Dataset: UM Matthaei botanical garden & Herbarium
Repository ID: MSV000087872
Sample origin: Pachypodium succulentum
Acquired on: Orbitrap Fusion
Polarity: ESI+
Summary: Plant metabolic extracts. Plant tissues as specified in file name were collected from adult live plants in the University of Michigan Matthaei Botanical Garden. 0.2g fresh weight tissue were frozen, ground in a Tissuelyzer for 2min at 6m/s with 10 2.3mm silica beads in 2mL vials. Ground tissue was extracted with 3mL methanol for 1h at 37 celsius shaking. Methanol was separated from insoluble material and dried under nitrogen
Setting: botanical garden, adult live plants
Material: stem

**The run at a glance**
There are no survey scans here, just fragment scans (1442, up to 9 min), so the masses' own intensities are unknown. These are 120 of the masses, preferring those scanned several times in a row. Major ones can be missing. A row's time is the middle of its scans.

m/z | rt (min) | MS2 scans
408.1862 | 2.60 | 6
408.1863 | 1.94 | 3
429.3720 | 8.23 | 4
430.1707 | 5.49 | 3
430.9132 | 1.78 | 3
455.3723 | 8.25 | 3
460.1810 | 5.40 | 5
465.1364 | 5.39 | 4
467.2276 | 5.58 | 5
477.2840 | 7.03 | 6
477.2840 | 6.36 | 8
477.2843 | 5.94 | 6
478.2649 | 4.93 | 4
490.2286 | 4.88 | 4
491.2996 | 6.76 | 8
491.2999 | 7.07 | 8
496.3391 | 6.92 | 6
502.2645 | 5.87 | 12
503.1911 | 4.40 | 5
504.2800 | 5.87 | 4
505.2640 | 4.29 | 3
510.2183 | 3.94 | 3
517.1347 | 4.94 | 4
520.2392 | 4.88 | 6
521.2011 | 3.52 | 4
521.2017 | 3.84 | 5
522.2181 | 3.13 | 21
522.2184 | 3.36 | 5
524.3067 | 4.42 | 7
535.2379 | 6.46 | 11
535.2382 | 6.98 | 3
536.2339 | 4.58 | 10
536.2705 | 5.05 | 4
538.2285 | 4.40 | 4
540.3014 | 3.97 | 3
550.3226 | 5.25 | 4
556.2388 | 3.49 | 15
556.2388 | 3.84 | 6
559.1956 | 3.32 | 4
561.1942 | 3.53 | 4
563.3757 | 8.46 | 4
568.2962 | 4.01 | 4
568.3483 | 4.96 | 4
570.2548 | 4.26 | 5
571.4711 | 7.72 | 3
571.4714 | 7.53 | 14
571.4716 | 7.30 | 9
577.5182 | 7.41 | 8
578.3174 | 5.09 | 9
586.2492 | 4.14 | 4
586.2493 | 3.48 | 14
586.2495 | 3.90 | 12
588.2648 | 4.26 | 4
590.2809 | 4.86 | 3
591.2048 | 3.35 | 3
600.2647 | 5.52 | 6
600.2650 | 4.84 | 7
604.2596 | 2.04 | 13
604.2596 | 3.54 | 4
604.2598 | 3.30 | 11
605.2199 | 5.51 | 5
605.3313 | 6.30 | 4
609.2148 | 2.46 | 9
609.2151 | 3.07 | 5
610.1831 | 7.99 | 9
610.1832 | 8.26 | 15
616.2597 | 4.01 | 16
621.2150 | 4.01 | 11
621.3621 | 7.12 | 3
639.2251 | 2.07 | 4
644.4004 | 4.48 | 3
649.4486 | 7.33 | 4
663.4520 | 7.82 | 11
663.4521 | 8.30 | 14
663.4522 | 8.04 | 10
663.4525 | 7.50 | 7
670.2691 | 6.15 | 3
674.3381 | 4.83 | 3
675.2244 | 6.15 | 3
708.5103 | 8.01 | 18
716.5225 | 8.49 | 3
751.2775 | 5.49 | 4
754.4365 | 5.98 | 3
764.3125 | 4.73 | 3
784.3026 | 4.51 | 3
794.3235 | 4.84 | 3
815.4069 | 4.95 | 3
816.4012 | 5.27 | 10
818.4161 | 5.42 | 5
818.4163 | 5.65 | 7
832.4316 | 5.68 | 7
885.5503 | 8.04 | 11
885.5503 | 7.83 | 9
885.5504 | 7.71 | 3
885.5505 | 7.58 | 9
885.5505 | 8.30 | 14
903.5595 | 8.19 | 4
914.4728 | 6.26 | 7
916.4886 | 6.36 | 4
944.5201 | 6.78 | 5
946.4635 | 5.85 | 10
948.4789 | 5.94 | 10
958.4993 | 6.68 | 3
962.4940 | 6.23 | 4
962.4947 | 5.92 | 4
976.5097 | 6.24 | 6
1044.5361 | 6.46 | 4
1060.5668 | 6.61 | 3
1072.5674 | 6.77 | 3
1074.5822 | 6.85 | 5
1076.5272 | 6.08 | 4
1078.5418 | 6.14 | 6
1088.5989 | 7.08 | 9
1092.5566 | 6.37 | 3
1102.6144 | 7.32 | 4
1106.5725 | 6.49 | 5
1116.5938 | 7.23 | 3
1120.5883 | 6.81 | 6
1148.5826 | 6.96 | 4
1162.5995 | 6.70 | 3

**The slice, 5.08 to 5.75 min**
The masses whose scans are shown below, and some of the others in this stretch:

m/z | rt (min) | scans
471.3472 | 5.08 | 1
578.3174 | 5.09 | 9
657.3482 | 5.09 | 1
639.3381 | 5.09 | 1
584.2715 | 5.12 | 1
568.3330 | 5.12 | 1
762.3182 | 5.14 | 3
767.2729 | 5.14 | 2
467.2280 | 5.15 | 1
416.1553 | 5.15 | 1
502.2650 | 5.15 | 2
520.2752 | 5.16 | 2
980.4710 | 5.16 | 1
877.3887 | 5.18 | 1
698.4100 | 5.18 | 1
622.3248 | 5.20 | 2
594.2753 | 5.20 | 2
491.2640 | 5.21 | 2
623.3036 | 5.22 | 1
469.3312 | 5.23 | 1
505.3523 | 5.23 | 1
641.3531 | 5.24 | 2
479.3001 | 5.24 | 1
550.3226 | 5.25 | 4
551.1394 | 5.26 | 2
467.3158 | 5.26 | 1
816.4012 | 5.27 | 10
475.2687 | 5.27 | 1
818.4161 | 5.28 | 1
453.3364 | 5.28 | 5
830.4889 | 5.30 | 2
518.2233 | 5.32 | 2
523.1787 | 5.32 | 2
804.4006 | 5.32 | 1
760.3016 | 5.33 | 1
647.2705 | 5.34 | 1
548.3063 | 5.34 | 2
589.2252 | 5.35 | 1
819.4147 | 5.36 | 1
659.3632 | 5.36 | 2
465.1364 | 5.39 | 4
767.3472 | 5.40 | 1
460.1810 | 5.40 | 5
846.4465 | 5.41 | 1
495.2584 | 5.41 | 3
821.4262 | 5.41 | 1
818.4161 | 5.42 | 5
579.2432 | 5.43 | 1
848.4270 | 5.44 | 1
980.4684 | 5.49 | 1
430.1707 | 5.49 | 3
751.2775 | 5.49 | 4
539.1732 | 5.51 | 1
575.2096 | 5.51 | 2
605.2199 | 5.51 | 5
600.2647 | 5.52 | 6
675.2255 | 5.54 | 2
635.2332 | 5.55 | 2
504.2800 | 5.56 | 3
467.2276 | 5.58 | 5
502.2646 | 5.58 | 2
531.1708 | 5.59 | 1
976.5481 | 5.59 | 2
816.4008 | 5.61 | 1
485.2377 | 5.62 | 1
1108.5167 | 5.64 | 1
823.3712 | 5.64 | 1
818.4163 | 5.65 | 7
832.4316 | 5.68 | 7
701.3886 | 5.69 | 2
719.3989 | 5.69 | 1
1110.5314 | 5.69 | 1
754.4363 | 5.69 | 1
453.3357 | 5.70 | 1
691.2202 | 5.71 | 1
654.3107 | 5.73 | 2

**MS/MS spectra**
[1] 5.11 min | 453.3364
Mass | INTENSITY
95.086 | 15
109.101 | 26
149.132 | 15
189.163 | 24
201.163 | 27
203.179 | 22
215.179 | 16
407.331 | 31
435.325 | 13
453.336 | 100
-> Ion formula C30H45O3+; adduct and structure open. Estimated probability 1.00.
Peaks:
- 95.086 C7H11+
- 109.101 C8H13+
- 149.132 C11H17+
- 189.163 C14H21+
- 201.163 C15H21+
- 203.179 C15H23+
- 215.179 C16H23+
- 407.331 C29H43O+ (CH2O2 lost)
- 435.325 C30H43O2+ (H2O lost)
- 453.336 C30H45O3+ (precursor)

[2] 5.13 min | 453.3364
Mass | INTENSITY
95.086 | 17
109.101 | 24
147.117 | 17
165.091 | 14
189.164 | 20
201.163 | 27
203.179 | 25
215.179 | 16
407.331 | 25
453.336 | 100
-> Ion formula C30H45O3+; adduct and structure open. Estimated probability 1.00.
Peaks:
- 95.086 C7H11+
- 109.101 C8H13+
- 147.117 C11H15+
- 165.091 C10H13O2+
- 189.164 C14H21+
- 201.163 C15H21+
- 203.179 C15H23+
- 215.179 C16H23+
- 407.331 C29H43O+ (CH2O2 lost)
- 453.336 C30H45O3+ (precursor)

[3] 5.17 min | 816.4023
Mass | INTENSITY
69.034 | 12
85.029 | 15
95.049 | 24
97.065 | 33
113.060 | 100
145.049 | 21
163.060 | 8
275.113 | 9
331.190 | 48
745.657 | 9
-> Likely formula C39H58O17 ([M+NH4]+, ion C39H62NO17+). Estimated probability 0.98.
Peaks:
- 69.034 C4H5O+
- 85.029 C4H5O2+
- 95.049 C6H7O+
- 97.065 C6H9O+
- 113.060 C6H9O2+
- 163.060 C6H11O5+
- 275.113 C12H19O7+
- 331.190 C20H27O4+

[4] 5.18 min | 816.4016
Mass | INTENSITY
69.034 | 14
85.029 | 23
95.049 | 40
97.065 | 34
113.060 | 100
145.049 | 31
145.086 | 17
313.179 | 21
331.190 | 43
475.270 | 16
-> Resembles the [M+NH4]+ spectrum of a known compound (COC1CC(OC2CCC3(C)C(=CCC4C3CCC3(C)C(C5=CC(=O)OC5)CCC43O)C2)OC(C)C1OC1OC(COC2OC(CO)C(O)C(O)C2O)C(O)C(O)C1O, m/z 858.4482); the precursor differs by -C3H6. So [M+NH4]+ of C39H58O17. The link is tentative.
Peaks:
- 69.034 C4H5O+
- 85.029 C4H5O2+
- 95.049 C6H7O+
- 97.065 C6H9O+
- 113.060 C6H9O2+
- 145.086 C7H13O3+
- 313.179 C20H25O3+
- 331.190 C20H27O4+

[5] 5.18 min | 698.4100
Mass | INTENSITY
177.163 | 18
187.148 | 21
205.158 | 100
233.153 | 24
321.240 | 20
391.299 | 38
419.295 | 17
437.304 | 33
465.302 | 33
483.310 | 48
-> Tentatively CC1(C)CCC2(C(=O)OC3OC(CO)C(O)C(O)C3O)CCC3(C)C(=CCC4C5(C)CC(O)C(O)C(C)(OC=O)C5CCC43C)C2C1O or a related isomer (C36H56O12, [M+NH4]+). Estimated probability 0.51.
Peaks:
- 177.163 C13H21+
- 187.148 C14H19+
- 205.158 C14H21O+
- 233.153 C15H21O2+

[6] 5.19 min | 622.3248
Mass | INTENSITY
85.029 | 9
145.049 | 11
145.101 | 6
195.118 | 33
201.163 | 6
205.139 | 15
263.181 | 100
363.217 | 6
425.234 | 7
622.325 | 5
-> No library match. Formula: undetermined. Low-mass fragments fit 145.101 C11H13+, 85.029 C4H5O2+.

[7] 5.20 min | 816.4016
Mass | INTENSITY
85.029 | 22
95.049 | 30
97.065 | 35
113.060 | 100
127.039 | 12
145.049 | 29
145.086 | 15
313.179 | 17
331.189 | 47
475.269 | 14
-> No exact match. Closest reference: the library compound, COC1CC(OC2CCC3(C)C(=CCC4C3CCC3(C)C(C5=CC(=O)OC5)CCC43O)C2)OC(C)C1OC1OC(COC2OC(CO)C(O)C(O)C2O)C(O)C(O)C1O ([M+NH4]+ 858.4482), shifted by -42.0470 (-C3H6). Ion C39H62NO17+, neutral C39H58O17. The formula is firmer than the structure.
Peaks:
- 85.029 C4H5O2+
- 95.049 C6H7O+
- 97.065 C6H9O+
- 113.060 C6H9O2+
- 127.039 C6H7O3+
- 145.086 C7H13O3+
- 313.179 C20H25O3+
- 331.189 C20H27O4+

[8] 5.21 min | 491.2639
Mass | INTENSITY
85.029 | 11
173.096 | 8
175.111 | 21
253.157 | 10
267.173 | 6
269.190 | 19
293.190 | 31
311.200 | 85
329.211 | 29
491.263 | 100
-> Likely formula C27H38O8 ([M+H]+, ion C27H39O8+). Estimated probability 0.82.
Peaks:
- 85.029 C4H5O2+
- 173.096 C12H13O+
- 175.111 C12H15O+
- 253.157 C18H21O+
- 267.173 C19H23O+
- 269.190 C19H25O+
- 293.190 C21H25O+
- 311.200 C21H27O2+
- 329.211 C21H29O3+
- 491.263 C27H39O8+ (precursor)

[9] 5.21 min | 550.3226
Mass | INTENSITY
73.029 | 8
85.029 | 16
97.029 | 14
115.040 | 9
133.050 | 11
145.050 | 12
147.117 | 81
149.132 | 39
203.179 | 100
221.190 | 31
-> Likely formula C26H44O11 ([M+NH4]+, ion C26H48NO11+). Estimated probability 0.97.
Peaks:
- 73.029 C3H5O2+
- 85.029 C4H5O2+
- 97.029 C5H5O2+
- 115.040 C5H7O3+
- 133.050 C5H9O4+
- 147.117 C11H15+
- 149.132 C11H17+
- 203.179 C15H23+
- 221.190 C15H25O+

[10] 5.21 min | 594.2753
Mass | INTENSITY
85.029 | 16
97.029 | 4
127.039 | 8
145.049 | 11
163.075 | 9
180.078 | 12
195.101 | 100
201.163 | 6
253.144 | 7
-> Likely formula C26H40O14 ([M+NH4]+, ion C26H44NO14+). Estimated probability 0.95.
Peaks:
- 85.029 C4H5O2+
- 97.029 C5H5O2+
- 127.039 C6H7O3+
- 163.075 C10H11O2+
- 180.078 C10H12O3+•
- 195.101 C11H15O3+
- 201.163 C15H21+
- 253.144 C14H21O4+

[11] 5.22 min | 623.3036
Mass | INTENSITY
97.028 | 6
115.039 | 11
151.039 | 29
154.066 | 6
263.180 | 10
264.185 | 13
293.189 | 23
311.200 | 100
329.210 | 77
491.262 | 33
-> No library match. Ranked ion formulas (unconfirmed): C30H48NaO12+, score 0.19. Neutral losses: C5H8O4 to 491.262. Low-mass fragments fit 154.066 C11H8N+, 115.039 C5H7O3+.

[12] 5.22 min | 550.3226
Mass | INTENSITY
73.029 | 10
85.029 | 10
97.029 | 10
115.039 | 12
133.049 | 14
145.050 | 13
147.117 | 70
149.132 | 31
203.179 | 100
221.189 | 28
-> Likely formula C26H44O11 ([M+NH4]+, ion C26H48NO11+). Estimated probability 0.97.
Peaks:
- 73.029 C3H5O2+
- 85.029 C4H5O2+
- 97.029 C5H5O2+
- 115.039 C5H7O3+
- 133.049 C5H9O4+
- 147.117 C11H15+
- 149.132 C11H17+
- 203.179 C15H23+
- 221.189 C15H25O+

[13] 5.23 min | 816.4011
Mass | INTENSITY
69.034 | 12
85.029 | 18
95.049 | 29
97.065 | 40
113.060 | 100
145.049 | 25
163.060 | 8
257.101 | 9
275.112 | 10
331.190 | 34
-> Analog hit: a known compound | COC1CC(OC2CCC3(C)C(=CCC4C3CCC3(C)C(C5=CC(=O)OC5)CCC43O)C2)OC(C)C1OC1OC(COC2OC(CO)C(O)C(O)C2O)C(O)C(O)C1O | [M+NH4]+ | delta -42.0470 | -C3H6. Formula C39H58O17, [M+NH4]+. Treat the relationship as a lead only.
Peaks:
- 69.034 C4H5O+
- 85.029 C4H5O2+
- 95.049 C6H7O+
- 97.065 C6H9O+
- 113.060 C6H9O2+
- 163.060 C6H11O5+
- 257.101 C12H17O6+
- 275.112 C12H19O7+
- 331.190 C20H27O4+

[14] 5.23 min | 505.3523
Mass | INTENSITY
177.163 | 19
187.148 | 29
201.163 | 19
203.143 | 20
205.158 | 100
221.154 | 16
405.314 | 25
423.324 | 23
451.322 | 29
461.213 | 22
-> Likely formula C30H48O6 ([M+H]+, ion C30H49O6+). Estimated probability 0.96.
Peaks:
- 177.163 C13H21+
- 187.148 C14H19+
- 201.163 C15H21+
- 203.143 C14H19O+
- 205.158 C14H21O+
- 221.154 C14H21O2+
- 405.314 C29H41O+
- 423.324 C29H43O2+
- 451.322 C30H43O3+ (3 H2O lost)
Candidates for C30H48O6 [M+H]+, with the chance of each:
- Myrianthic acid, CC1CCC2(C(=O)O)CCC3(C)C(=CCC4C5(C)CC(O)C(O)C(C)(CO)C5CCC43C)C2C1(C)O, p=15%
- Arjungenin, CC1(C)CCC2(C(=O)O)CCC3(C)C(=CCC4C5(C)CC(O)C(O)C(C)(CO)C5CCC43C)C2C1O, p=10%
- 1,2,3,19-Tetrahydroxyurs-12-en-28-oic acid, CC1CCC2(C(=O)O)CCC3(C)C(=CCC4C5(C)C(O)C(O)C(O)C(C)(C)C5CCC43C)C2C1(C)O, p=4%
- other, p=71%

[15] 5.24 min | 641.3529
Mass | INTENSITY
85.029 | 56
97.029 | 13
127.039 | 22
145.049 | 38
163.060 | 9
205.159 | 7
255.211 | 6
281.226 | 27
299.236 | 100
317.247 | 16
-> Ion formula C33H53O12+; adduct and structure open. Estimated probability 0.97.
Peaks:
- 85.029 C4H5O2+
- 97.029 C5H5O2+
- 127.039 C6H7O3+
- 163.060 C6H11O5+
- 205.159 C14H21O+
- 255.211 C19H27+
- 281.226 C21H29+
- 299.236 C21H31O+
- 317.247 C21H33O2+

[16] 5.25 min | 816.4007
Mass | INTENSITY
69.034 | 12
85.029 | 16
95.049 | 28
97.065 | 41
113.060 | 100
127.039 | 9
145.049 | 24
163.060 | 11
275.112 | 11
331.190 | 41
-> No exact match. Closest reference: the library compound, COC1CC(OC2CCC3(C)C(=CCC4C3CCC3(C)C(C5=CC(=O)OC5)CCC43O)C2)OC(C)C1OC1OC(COC2OC(CO)C(O)C(O)C2O)C(O)C(O)C1O ([M+NH4]+ 858.4482), shifted by -42.0470 (-C3H6). Formula C39H58O17, [M+NH4]+. The formula is firmer than the structure.
Peaks:
- 69.034 C4H5O+
- 85.029 C4H5O2+
- 95.049 C6H7O+
- 97.065 C6H9O+
- 113.060 C6H9O2+
- 127.039 C6H7O3+
- 163.060 C6H11O5+
- 275.112 C12H19O7+
- 331.190 C20H27O4+

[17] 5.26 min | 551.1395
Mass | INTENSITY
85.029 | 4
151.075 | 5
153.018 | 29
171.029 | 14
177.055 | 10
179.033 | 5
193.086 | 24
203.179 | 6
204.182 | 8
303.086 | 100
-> Likely formula C25H26O14 ([M+H]+, ion C25H27O14+). Estimated probability 0.95. Class: Flavonoids.
Peaks:
- 85.029 C4H5O2+
- 151.075 C9H11O2+
- 153.018 C7H5O4+
- 171.029 C7H7O5+
- 177.055 C10H9O3+
- 179.033 C9H7O4+
- 193.086 C11H13O3+
- 303.086 C16H15O6+
Candidates for C25H26O14 [M+H]+, with the chance of each:
- COc1ccc(C2CC(=O)c3c(O)cc(OC4OC(COC(=O)CC(=O)O)C(O)C(O)C4O)cc3O2)cc1O (in silico), p=19%
- other, p=81%

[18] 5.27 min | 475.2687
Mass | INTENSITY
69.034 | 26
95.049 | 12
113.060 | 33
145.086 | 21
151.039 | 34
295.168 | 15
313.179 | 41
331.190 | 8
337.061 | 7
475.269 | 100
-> Ion formula C27H39O7+; adduct and structure open. Estimated probability 0.99.
Peaks:
- 69.034 C4H5O+
- 95.049 C6H7O+
- 113.060 C6H9O2+
- 145.086 C7H13O3+
- 151.039 C8H7O3+
- 295.168 C20H23O2+
- 313.179 C20H25O3+
- 331.190 C20H27O4+
- 475.269 C27H39O7+ (precursor)

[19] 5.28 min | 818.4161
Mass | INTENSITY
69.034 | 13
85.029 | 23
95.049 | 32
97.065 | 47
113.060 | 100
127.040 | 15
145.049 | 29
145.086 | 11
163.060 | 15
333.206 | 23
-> Likely formula C39H60O17 ([M+NH4]+, ion C39H64NO17+). Estimated probability 0.96.
Peaks:
- 85.029 C4H5O2+
- 95.049 C6H7O+
- 97.065 C6H9O+
- 113.060 C6H9O2+
- 127.040 C6H7O3+
- 145.086 C7H13O3+
- 163.060 C6H11O5+
- 333.206 C20H29O4+

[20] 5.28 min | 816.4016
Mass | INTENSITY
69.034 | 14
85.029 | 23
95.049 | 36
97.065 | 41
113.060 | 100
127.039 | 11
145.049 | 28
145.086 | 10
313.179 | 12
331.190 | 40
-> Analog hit: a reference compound | COC1CC(OC2CCC3(C)C(=CCC4C3CCC3(C)C(C5=CC(=O)OC5)CCC43O)C2)OC(C)C1OC1OC(COC2OC(CO)C(O)C(O)C2O)C(O)C(O)C1O | [M+NH4]+ | delta -42.0470 | -C3H6. So [M+NH4]+ of C39H58O17. The scaffold is a hypothesis.
Peaks:
- 69.034 C4H5O+
- 85.029 C4H5O2+
- 95.049 C6H7O+
- 97.065 C6H9O+
- 113.060 C6H9O2+
- 127.039 C6H7O3+
- 145.086 C7H13O3+
- 313.179 C20H25O3+
- 331.190 C20H27O4+

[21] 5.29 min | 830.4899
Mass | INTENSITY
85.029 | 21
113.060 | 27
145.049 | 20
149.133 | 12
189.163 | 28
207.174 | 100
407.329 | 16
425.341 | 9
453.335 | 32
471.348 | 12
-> Likely formula C42H68O15 ([M+NH4]+, ion C42H72NO15+). Estimated probability 0.98.
Peaks:
- 85.029 C4H5O2+
- 113.060 C6H9O2+
- 149.133 C11H17+
- 189.163 C14H21+
- 207.174 C14H23O+
- 407.329 C29H43O+
- 425.341 C29H45O2+
- 453.335 C30H45O3+
- 471.348 C30H47O4+

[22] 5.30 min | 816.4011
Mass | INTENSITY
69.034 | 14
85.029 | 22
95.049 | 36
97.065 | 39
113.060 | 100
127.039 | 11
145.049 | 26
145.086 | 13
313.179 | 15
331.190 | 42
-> Level 3: related to the [M+NH4]+ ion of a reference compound, COC1CC(OC2CCC3(C)C(=CCC4C3CCC3(C)C(C5=CC(=O)OC5)CCC43O)C2)OC(C)C1OC1OC(COC2OC(CO)C(O)C(O)C2O)C(O)C(O)C1O, with -C3H6 (-42.0470 Da). Likely C39H58O17, observed as [M+NH4]+. The link is tentative.
Peaks:
- 69.034 C4H5O+
- 85.029 C4H5O2+
- 95.049 C6H7O+
- 97.065 C6H9O+
- 113.060 C6H9O2+
- 127.039 C6H7O3+
- 145.086 C7H13O3+
- 313.179 C20H25O3+
- 331.190 C20H27O4+

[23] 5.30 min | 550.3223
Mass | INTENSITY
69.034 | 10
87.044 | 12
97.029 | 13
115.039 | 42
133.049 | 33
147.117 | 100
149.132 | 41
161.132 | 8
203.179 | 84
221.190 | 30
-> Likely formula C26H44O11 ([M+NH4]+, ion C26H48NO11+). Estimated probability 0.93.
Peaks:
- 69.034 C4H5O+
- 87.044 C4H7O2+
- 97.029 C5H5O2+
- 115.039 C5H7O3+
- 133.049 C5H9O4+
- 147.117 C11H15+
- 149.132 C11H17+
- 161.132 C12H17+
- 203.179 C15H23+
- 221.190 C15H25O+

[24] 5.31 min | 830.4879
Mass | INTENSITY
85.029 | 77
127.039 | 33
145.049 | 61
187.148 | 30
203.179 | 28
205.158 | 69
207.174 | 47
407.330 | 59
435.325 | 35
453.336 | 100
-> Tentatively CC1(C)CCC2(C(=O)OC3OC(CO)C(O)C(O)C3OC3OC(CO)C(O)C(O)C3O)CCC3(C)C(=CCC4C5(C)CC(O)C(O)C(C)(C)C5CCC43C)C2C1O or a related isomer (C42H68O15, [M+NH4]+). Estimated probability 0.52.
Peaks:
- 85.029 C4H5O2+
- 127.039 C6H7O3+
- 187.148 C14H19+
- 203.179 C15H23+
- 205.158 C14H21O+
- 207.174 C14H23O+
- 407.330 C29H43O+
- 435.325 C30H43O2+
- 453.336 C30H45O3+
Candidates for C42H68O15 [M+NH4]+, with the chance of each:
- CC1(C)CCC2(C(=O)OC3OC(CO)C(O)C(O)C3OC3OC(CO)C(O)C(O)C3O)CCC3(C)C(=CCC4C5(C)CC(O)C(O)C(C)(C)C5CCC43C)C2C1O, p=33%
- CC1(C)CCC2(C(=O)OC3OC(COC4OC(CO)C(O)C(O)C4O)C(O)C(O)C3O)CCC3(C)C(=CCC4C5(C)CC(O)C(O)C(C)(C)C5CCC43C)C2C1O, p=3%
- other, p=64%

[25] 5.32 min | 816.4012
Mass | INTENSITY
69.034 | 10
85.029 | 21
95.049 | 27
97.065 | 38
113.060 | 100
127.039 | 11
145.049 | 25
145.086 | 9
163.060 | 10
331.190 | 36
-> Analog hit: a known compound | COC1CC(OC2CCC3(C)C(=CCC4C3CCC3(C)C(C5=CC(=O)OC5)CCC43O)C2)OC(C)C1OC1OC(COC2OC(CO)C(O)C(O)C2O)C(O)C(O)C1O | [M+NH4]+ | delta -42.0470 | -C3H6. So [M+NH4]+ of C39H58O17. The link is tentative.
Peaks:
- 69.034 C4H5O+
- 85.029 C4H5O2+
- 95.049 C6H7O+
- 97.065 C6H9O+
- 113.060 C6H9O2+
- 127.039 C6H7O3+
- 145.086 C7H13O3+
- 163.060 C6H11O5+
- 331.190 C20H27O4+

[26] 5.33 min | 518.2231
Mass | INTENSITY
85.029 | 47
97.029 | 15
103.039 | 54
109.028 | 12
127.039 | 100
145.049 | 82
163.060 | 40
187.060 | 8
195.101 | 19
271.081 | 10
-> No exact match. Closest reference: 2-(hydroxymethyl)-6-[[3,4,5-trihydroxy-6-(4-prop-2-enylphenoxy)oxan-2-yl]methoxy]oxane-3,4,5-triol, C=CCc1ccc(OC2OC(COC3OC(CO)C(O)C(O)C3O)C(O)C(O)C2O)cc1 ([M+NH4]+ 476.2126), shifted by +42.0106 (+C2H2O). That gives C23H32O12 ([M+NH4]+). The formula is firmer than the structure.
Peaks:
- 85.029 C4H5O2+
- 97.029 C5H5O2+
- 103.039 C4H7O3+
- 109.028 C6H5O2+
- 127.039 C6H7O3+
- 163.060 C6H11O5+
- 187.060 C8H11O5+
- 271.081 C12H15O7+

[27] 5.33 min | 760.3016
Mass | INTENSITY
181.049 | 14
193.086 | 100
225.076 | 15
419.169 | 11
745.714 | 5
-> Tentative composition C34H50NO18+. Estimated probability 0.84.
Peaks:
- 181.049 C9H9O4+
- 193.086 C11H13O3+
- 225.076 C11H13O5+
- 419.169 C22H27O8+

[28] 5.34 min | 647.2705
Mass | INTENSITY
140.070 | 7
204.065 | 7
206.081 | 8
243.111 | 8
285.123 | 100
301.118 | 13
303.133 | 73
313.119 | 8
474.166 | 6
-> Ion formula C33H43O13+; adduct and structure open. This scan alone may not settle the call. Some main peaks are unassigned, so the spectrum may be mixed.

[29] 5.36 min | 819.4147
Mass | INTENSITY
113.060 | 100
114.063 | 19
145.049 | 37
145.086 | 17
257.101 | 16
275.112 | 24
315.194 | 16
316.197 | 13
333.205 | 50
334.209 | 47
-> Likely formula C41H64O15 ([M+Na]+, ion C41H64NaO15+). Estimated probability 0.80. Class: Prenol lipids. This ion alone may not settle the call.
Peaks:
- 113.060 C6H9O2+
- 145.086 C7H13O3+
- 257.101 C12H17O6+
- 275.112 C12H19O7+
- 315.194 C20H27O3+
- 333.205 C20H29O4+

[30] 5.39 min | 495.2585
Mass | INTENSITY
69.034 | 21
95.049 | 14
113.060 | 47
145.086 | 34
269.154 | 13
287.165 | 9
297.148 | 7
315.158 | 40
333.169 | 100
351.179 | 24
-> Tentative composition C26H39O9+. Estimated probability 0.51.
Peaks:
- 69.034 C4H5O+
- 95.049 C6H7O+
- 113.060 C6H9O2+
- 145.086 C7H13O3+
- 269.154 C18H21O2+
- 287.165 C18H23O3+
- 315.158 C19H23O4+
- 333.169 C19H25O5+
- 351.179 C19H27O6+

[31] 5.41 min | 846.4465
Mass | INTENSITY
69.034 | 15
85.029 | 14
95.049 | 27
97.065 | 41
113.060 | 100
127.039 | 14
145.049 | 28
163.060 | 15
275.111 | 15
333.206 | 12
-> Tentatively CC1OC(OC2CCC3(C)C(CCC4C3CCC3(C)C(C5=CC(=O)OC5)CCC43O)C2)CC(O)C1OC1OC(COC2OC(CO)C(O)C(O)C2O)C(O)C(O)C1O or a related isomer (C41H64O17, [M+NH4]+). Estimated probability 0.53. Class: Steroids and steroid derivatives.
Peaks:
- 69.034 C4H5O+
- 85.029 C4H5O2+
- 95.049 C6H7O+
- 97.065 C6H9O+
- 113.060 C6H9O2+
- 127.039 C6H7O3+
- 163.060 C6H11O5+
- 275.111 C12H19O7+
- 333.206 C20H29O4+
Candidates for C41H64O17 [M+NH4]+, with the chance of each:
- CC1OC(OC2CCC3(C)C(CCC4C3CCC3(C)C(C5=CC(=O)OC5)CCC43O)C2)CC(O)C1OC1OC(COC2OC(CO)C(O)C(O)C2O)C(O)C(O)C1O, p=29%
- other, p=71%

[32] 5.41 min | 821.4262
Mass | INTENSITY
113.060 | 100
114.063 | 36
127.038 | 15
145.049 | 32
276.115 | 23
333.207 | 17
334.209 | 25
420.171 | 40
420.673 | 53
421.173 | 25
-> Tentative composition C41H66NaO15+. This scan alone may not settle the call. Estimated probability 0.64.
Peaks:
- 113.060 C6H9O2+
- 127.038 C6H7O3+
- 276.115 C19H16O2+•
- 333.207 C20H29O4+
- 420.171 C29H24O3+•

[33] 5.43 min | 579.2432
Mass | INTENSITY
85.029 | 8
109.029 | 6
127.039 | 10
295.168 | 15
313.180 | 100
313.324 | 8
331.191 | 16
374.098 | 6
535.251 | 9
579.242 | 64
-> Tentative composition C29H39O12+. Estimated probability 0.87.
Peaks:
- 85.029 C4H5O2+
- 109.029 C6H5O2+
- 127.039 C6H7O3+
- 295.168 C20H23O2+
- 313.180 C20H25O3+
- 331.191 C20H27O4+
- 535.251 C28H39O10+ (CO2 lost)
- 579.242 C29H39O12+ (precursor)

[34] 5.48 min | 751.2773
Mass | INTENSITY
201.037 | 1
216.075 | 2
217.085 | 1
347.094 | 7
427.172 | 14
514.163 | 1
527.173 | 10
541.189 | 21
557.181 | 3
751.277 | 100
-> Likely formula C34H48O17 ([M+Na]+, ion C34H48NaO17+). Estimated probability 0.94.
Peaks:
- 201.037 C6H10NaO6+
- 216.075 C11H13NaO3+•
- 217.085 C13H13O3+
- 347.094 C12H20NaO10+
- 427.172 C22H28NaO7+
- 751.277 C34H48NaO17+ (precursor)

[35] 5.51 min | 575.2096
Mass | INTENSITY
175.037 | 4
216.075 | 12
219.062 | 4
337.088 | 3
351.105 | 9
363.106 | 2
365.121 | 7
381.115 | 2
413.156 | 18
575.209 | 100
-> Likely formula C27H36O12 ([M+Na]+, ion C27H36NaO12+). Estimated probability 0.94.
Peaks:
- 175.037 C8H8NaO3+
- 216.075 C11H13NaO3+•
- 219.062 C10H12NaO4+
- 337.088 C14H18NaO8+
- 351.105 C15H20NaO8+
- 381.115 C16H22NaO9+
- 413.156 C21H26NaO7+
- 575.209 C27H36NaO12+ (precursor)
Candidates for C27H36O12 [M+Na]+, with the chance of each:
- C=CCc1cc(OC)c(OC(CO)C(O)c2ccc(OC3OC(CO)C(O)C(O)C3O)c(OC)c2)c(OC)c1 (in silico), p=17%
- COCC=Cc1ccc(OC(CO)C(O)c2ccc(OC3OC(CO)C(O)C(O)C3O)c(OC)c2)c(OC)c1, p=13%
- other, p=70%

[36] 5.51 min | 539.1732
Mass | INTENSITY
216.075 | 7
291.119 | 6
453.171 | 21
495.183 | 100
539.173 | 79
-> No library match. Formula: undetermined. Neutral losses: CO2 to 495.183, C3H2O3 to 453.171.

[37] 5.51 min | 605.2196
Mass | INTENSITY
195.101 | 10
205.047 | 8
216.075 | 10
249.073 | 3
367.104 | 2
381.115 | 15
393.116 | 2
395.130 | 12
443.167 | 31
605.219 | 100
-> Likely formula C28H38O13 ([M+Na]+, ion C28H38NaO13+). Estimated probability 0.97.
Peaks:
- 195.101 C11H15O3+
- 205.047 C9H10NaO4+
- 216.075 C11H13NaO3+•
- 249.073 C11H14NaO5+
- 367.104 C17H19O9+
- 381.115 C16H22NaO9+
- 395.130 C17H24NaO9+
- 443.167 C22H28NaO8+
- 605.219 C28H38NaO13+ (precursor)
Candidates for C28H38O13 [M+Na]+, with the chance of each:
- C=CCc1cc(OC)c(OC(CO)C(O)c2cc(OC)c(OC3OC(CO)C(O)C(O)C3O)c(OC)c2)c(OC)c1 (in silico), p=11%
- other, p=89%

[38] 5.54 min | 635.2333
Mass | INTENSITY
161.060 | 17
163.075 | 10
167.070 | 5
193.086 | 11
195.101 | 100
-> Ion formula C31H39O14+; adduct and structure open. This scan alone may not settle the call. Estimated probability 0.95.
Peaks:
- 161.060 C10H9O2+
- 163.075 C10H11O2+
- 167.070 C9H11O3+
- 193.086 C11H13O3+
- 195.101 C11H15O3+

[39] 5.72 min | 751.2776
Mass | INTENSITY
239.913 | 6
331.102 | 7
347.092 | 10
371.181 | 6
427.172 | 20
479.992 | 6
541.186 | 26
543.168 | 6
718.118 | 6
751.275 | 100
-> Tentative composition C34H48NaO17+. Estimated probability 0.80.
Peaks:
- 331.102 C14H19O9+
- 347.092 C21H15O5+
- 371.181 C29H23+
- 427.172 C22H28NaO7+
- 541.186 C23H34NaO13+
- 751.275 C34H48NaO17+ (precursor)

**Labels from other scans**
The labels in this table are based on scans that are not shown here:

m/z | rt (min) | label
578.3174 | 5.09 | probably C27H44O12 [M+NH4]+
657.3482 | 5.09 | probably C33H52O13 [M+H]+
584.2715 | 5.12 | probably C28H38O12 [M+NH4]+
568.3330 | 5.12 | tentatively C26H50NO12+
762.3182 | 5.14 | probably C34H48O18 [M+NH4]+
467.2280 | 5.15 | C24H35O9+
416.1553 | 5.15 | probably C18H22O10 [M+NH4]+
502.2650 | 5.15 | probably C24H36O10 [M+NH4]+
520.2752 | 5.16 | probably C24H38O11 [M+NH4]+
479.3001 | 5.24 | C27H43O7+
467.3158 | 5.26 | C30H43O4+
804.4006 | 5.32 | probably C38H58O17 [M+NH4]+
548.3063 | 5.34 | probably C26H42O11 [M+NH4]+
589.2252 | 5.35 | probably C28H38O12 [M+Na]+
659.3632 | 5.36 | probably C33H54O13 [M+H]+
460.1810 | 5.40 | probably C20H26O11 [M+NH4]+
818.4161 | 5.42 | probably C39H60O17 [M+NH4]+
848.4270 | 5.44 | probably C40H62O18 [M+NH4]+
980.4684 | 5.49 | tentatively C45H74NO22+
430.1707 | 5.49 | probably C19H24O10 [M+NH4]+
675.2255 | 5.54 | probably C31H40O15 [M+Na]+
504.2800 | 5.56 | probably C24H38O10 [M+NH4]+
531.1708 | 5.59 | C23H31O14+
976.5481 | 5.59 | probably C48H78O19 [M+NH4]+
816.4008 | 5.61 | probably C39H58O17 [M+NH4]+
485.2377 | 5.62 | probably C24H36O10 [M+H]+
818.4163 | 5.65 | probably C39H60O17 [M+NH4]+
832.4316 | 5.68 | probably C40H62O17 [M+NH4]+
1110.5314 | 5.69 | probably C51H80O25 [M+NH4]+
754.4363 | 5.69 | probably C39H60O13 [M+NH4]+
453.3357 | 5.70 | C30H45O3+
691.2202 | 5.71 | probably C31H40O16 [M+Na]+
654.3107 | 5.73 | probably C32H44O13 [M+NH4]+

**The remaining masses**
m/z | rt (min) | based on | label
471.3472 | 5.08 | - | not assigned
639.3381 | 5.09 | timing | probably [M+H-H2O]+ of the molecule that gives 657.3482 (C33H52O13)
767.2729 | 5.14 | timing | probably [M+Na]+ of the molecule that gives 762.3182 (C34H48O18)
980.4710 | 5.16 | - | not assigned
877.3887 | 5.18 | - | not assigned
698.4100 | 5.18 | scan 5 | tentatively CC1(C)CCC2(C(=O)OC3OC(CO)C(O)C(O)C3O)CCC3(C)C(=CCC4C5(C)CC(O)C(O)C(C)(OC=O)C5CCC43C)C2C1O or an isomer, C36H56O12 [M+NH4]+
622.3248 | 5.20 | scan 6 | not assigned
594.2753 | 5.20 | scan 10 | probably C26H40O14 [M+NH4]+
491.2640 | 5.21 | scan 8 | probably C27H38O8 [M+H]+
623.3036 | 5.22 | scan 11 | not assigned
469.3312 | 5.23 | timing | probably [M+H-2H2O]+ of the molecule that gives 505.3523 (C30H48O6)
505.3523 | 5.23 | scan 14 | probably C30H48O6 [M+H]+
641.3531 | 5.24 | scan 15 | C33H53O12+
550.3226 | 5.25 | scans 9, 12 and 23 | probably C26H44O11 [M+NH4]+
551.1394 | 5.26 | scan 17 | probably C25H26O14 [M+H]+
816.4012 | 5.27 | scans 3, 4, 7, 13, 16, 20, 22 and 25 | probably C39H58O17 [M+NH4]+
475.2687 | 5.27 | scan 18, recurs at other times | C27H39O7+ (perhaps background, or a peak's tail)
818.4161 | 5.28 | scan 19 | probably C39H60O17 [M+NH4]+
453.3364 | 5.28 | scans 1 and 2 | C30H45O3+
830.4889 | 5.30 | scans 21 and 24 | tentatively CC1(C)CCC2(C(=O)OC3OC(CO)C(O)C(O)C3OC3OC(CO)C(O)C(O)C3O)CCC3(C)C(=CCC4C5(C)CC(O)C(O)C(C)(C)C5CCC43C)C2C1O or an isomer, C42H68O15 [M+NH4]+
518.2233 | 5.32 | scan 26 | probably C23H32O12 [M+NH4]+
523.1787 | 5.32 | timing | probably [M+Na]+ of the molecule that gives 518.2233 (C23H32O12)
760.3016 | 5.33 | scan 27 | tentatively C34H50NO18+
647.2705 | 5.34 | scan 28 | probably C33H43O13+ (the spectrum may be mixed)
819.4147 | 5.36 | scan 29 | probably C41H64O15 [M+Na]+
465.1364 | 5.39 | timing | probably [M+Na]+ of the molecule that gives 460.1810 (C20H26O11)
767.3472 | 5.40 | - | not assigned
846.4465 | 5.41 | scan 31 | tentatively CC1OC(OC2CCC3(C)C(CCC4C3CCC3(C)C(C5=CC(=O)OC5)CCC43O)C2)CC(O)C1OC1OC(COC2OC(CO)C(O)C(O)C2O)C(O)C(O)C1O or an isomer, C41H64O17 [M+NH4]+
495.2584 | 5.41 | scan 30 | tentatively C26H39O9+
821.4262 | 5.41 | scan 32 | tentatively C41H66NaO15+
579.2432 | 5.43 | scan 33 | tentatively C29H39O12+
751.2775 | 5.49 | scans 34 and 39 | probably C34H48O17 [M+Na]+
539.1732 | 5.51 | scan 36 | not assigned
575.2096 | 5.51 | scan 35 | probably C27H36O12 [M+Na]+
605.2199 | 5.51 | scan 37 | probably C28H38O13 [M+Na]+
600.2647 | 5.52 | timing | probably [M+NH4]+ of the molecule that gives 605.2199 (C28H38O13)
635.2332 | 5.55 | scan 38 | probably C31H39O14+
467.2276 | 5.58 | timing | probably [M+H-H2O]+ of the molecule that gives 485.2377 (C24H36O10)
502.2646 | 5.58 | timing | probably [M+NH4]+ of the molecule that gives 485.2377 (C24H36O10)
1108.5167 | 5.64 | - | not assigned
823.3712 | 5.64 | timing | probably [M+Na]+ of the molecule that gives 818.4163 (C39H60O17)
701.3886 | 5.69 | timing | probably [M+H-2H2O]+ of the molecule that gives 754.4363 (C39H60O13)
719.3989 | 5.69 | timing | probably [M+H-H2O]+ of the molecule that gives 754.4363 (C39H60O13)

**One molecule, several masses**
- At 5.09 min, 2 masses probably come from one molecule, C33H52O13: 657.3482 [M+H]+ and 639.3381 [M+H-H2O]+.
- At 5.14 min, 2 masses probably come from one molecule, C34H48O18: 762.3182 [M+NH4]+ and 767.2729 [M+Na]+.
- At 5.23 min, 2 masses probably come from one molecule, C30H48O6: 505.3523 [M+H]+ and 469.3312 [M+H-2H2O]+.
- At 5.32 min, 2 masses probably come from one molecule, C23H32O12: 518.2233 [M+NH4]+ and 523.1787 [M+Na]+.
- At 5.40 min, 2 masses probably come from one molecule, C20H26O11: 460.1810 [M+NH4]+ and 465.1364 [M+Na]+.
- At 5.51 min, 2 masses probably come from one molecule, C28H38O13: 605.2199 [M+Na]+ and 600.2647 [M+NH4]+.
- At 5.62 min, 3 masses probably come from one molecule, C24H36O10: 485.2377 [M+H]+, 502.2646 [M+NH4]+ and 467.2276 [M+H-H2O]+.
- At 5.65 min, 2 masses probably come from one molecule, C39H60O17: 818.4163 [M+NH4]+ and 823.3712 [M+Na]+.
- At 5.69 min, 3 masses probably come from one molecule, C39H60O13: 754.4363 [M+NH4]+, 719.3989 [M+H-H2O]+ and 701.3886 [M+H-2H2O]+.